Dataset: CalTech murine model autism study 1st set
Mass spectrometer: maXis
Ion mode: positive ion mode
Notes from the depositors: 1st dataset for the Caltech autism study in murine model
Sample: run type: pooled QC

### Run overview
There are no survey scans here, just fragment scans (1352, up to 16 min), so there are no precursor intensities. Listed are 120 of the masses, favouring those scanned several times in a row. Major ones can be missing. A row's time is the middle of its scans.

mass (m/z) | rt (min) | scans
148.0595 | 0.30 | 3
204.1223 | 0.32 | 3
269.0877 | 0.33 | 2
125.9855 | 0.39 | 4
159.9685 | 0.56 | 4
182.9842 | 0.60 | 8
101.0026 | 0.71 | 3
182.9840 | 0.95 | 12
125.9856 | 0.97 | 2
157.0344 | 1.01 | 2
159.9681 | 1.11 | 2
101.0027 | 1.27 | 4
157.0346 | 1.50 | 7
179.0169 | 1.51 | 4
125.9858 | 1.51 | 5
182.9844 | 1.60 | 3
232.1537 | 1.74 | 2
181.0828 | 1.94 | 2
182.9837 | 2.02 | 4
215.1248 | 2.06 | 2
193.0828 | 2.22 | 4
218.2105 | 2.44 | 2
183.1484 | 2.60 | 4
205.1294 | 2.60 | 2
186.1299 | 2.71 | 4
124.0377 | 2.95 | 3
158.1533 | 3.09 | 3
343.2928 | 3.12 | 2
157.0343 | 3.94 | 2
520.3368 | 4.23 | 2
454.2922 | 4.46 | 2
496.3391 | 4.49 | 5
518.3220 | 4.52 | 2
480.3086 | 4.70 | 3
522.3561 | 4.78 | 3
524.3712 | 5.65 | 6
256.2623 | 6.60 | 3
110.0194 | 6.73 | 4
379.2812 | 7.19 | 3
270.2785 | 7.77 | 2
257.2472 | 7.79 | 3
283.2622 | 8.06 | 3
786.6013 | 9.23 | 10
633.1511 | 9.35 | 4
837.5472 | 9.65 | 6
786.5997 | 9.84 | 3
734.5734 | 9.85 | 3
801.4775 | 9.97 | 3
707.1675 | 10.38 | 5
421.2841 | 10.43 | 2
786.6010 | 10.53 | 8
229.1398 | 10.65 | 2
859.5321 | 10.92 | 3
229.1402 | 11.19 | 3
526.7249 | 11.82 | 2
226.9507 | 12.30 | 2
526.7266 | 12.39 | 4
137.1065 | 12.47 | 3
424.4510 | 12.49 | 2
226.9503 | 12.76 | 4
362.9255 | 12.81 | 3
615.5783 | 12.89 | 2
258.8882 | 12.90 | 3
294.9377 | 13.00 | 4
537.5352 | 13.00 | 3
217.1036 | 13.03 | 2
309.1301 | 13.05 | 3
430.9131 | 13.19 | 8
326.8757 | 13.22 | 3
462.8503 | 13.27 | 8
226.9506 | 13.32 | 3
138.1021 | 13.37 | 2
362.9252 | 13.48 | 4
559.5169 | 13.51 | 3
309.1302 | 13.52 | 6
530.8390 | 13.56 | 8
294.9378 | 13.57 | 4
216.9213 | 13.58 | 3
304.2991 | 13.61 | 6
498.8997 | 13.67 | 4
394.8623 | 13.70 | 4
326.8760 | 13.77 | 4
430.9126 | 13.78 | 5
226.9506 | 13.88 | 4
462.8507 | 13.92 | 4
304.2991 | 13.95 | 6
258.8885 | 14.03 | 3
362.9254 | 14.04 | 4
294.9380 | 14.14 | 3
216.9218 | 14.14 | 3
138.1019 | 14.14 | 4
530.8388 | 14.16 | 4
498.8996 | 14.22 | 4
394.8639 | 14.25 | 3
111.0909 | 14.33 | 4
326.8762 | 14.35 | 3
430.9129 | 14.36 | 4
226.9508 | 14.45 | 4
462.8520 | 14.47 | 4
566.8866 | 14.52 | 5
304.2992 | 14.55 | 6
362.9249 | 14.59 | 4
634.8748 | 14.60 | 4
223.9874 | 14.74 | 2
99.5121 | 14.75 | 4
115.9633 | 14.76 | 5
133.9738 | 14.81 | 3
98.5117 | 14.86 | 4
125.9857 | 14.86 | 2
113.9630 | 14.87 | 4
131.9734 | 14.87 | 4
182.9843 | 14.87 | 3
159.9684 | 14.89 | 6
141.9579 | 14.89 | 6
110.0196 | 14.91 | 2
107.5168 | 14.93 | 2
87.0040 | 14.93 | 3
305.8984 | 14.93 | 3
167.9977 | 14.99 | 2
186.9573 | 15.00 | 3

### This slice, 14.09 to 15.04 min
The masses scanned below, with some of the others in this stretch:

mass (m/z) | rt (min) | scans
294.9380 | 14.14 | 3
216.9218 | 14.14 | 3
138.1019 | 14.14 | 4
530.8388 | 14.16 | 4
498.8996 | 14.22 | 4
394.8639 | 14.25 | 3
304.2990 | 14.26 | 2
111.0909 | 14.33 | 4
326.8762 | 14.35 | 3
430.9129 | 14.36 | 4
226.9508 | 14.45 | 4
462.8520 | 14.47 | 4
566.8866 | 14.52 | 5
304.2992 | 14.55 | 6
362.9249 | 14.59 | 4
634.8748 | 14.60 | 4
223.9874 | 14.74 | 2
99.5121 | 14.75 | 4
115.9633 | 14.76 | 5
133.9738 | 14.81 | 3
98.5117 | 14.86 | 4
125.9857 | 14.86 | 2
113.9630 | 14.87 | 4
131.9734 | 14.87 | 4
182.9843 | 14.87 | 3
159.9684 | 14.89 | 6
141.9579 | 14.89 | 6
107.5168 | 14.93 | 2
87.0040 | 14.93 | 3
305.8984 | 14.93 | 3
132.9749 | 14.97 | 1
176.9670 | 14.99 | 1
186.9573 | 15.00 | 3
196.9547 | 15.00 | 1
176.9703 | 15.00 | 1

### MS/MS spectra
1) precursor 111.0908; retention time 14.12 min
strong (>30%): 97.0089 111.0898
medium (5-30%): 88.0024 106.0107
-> Tentative composition C6H11N2+.

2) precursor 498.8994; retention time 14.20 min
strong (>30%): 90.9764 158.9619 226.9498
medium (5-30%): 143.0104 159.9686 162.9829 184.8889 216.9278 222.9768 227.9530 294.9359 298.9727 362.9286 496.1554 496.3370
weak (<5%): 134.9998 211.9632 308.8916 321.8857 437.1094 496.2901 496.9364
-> Reads as salt cluster ion.

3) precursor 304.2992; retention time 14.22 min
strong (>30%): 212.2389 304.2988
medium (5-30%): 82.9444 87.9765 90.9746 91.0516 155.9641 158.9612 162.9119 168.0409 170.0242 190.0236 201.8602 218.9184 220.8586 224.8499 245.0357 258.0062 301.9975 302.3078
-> Tentative composition C21H38N+.

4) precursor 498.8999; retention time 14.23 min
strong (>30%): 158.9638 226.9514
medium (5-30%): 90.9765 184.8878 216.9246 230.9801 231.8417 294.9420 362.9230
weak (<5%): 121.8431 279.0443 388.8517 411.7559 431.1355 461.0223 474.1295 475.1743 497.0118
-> Reads as salt cluster ion.

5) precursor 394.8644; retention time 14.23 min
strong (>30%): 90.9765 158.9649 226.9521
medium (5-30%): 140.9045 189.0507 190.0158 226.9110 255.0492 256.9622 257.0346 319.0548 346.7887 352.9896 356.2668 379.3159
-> Reads as inorganic or metal-containing ion.

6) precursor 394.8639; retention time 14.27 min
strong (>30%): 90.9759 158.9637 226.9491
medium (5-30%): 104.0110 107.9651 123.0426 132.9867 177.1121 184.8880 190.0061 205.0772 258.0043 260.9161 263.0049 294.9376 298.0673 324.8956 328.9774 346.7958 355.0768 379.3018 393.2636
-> Reads as inorganic or metal-containing ion.

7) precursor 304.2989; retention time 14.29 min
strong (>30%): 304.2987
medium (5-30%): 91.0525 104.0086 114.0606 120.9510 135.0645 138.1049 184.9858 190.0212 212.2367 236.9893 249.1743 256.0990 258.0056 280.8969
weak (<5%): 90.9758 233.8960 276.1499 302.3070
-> Composition C21H38N+; not identified further.

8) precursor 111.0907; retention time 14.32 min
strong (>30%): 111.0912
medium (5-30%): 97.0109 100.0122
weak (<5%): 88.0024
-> Composition C6H11N2+; not identified further. This scan alone may not settle the call.

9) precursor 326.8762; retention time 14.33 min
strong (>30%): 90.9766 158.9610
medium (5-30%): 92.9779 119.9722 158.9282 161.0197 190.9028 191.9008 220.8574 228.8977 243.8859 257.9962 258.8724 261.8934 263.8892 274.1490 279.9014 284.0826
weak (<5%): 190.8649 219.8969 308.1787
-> Reads as inorganic or metal-containing ion.

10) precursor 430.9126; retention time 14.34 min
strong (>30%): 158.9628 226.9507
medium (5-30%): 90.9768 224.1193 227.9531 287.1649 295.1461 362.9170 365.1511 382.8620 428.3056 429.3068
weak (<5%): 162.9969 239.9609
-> Reads as salt cluster ion.

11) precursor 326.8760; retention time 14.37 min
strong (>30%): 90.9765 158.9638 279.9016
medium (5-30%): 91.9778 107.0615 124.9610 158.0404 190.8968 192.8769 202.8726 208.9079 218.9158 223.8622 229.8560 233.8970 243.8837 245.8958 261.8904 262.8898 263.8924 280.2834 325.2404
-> Reads as inorganic or metal-containing ion. This scan alone may not settle the call.

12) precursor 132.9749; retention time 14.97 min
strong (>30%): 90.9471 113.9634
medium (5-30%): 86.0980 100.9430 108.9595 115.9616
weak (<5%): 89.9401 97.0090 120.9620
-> Reads as inorganic or metal-containing ion.

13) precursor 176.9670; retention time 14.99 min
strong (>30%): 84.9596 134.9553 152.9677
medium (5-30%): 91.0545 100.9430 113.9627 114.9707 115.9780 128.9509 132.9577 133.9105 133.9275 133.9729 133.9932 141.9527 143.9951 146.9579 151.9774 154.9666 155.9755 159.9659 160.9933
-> Tentative composition C5H5O3S2+.

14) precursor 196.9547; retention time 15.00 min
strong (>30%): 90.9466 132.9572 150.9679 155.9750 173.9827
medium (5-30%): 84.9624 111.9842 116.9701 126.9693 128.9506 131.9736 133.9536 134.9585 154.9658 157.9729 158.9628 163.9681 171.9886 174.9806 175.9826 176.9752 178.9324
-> Reads as inorganic or metal-containing ion. This scan alone may not settle the call.

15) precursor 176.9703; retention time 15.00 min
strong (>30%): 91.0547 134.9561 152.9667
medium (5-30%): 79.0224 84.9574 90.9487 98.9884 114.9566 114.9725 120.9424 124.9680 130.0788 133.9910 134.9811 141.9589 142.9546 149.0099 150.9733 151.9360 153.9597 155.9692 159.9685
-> Tentative composition CH7O6P2+. The call may need more than this one scan. Much of the strong signal is not assigned to this ion.

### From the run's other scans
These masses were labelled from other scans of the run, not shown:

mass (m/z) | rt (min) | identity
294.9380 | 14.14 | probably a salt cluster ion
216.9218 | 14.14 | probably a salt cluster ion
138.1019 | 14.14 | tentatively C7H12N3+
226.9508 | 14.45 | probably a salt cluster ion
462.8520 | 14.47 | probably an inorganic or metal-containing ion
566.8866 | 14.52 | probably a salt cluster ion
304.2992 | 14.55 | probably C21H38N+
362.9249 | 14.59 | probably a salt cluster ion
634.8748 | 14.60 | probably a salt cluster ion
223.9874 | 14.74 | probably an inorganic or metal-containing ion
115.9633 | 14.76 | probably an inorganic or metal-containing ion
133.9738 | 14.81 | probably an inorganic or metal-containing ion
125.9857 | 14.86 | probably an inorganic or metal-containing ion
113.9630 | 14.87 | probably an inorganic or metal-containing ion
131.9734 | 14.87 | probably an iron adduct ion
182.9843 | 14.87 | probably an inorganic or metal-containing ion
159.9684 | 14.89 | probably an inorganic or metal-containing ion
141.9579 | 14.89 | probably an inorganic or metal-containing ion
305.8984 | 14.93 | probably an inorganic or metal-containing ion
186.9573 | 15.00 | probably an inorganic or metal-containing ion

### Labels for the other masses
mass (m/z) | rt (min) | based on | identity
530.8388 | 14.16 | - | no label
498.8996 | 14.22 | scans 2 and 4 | probably a salt cluster ion
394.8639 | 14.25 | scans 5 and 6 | probably an inorganic or metal-containing ion
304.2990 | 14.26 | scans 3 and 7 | tentatively C21H38N+
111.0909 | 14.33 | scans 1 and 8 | tentatively C6H11N2+
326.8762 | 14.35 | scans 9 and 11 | probably an inorganic or metal-containing ion
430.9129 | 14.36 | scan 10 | probably a salt cluster ion
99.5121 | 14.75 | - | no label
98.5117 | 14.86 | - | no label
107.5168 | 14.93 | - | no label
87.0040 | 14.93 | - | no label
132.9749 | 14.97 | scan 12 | probably an inorganic or metal-containing ion
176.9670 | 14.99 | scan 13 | tentatively C5H5O3S2+
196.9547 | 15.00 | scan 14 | probably an inorganic or metal-containing ion
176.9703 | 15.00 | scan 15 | tentatively CH7O6P2+ (the spectrum may be mixed)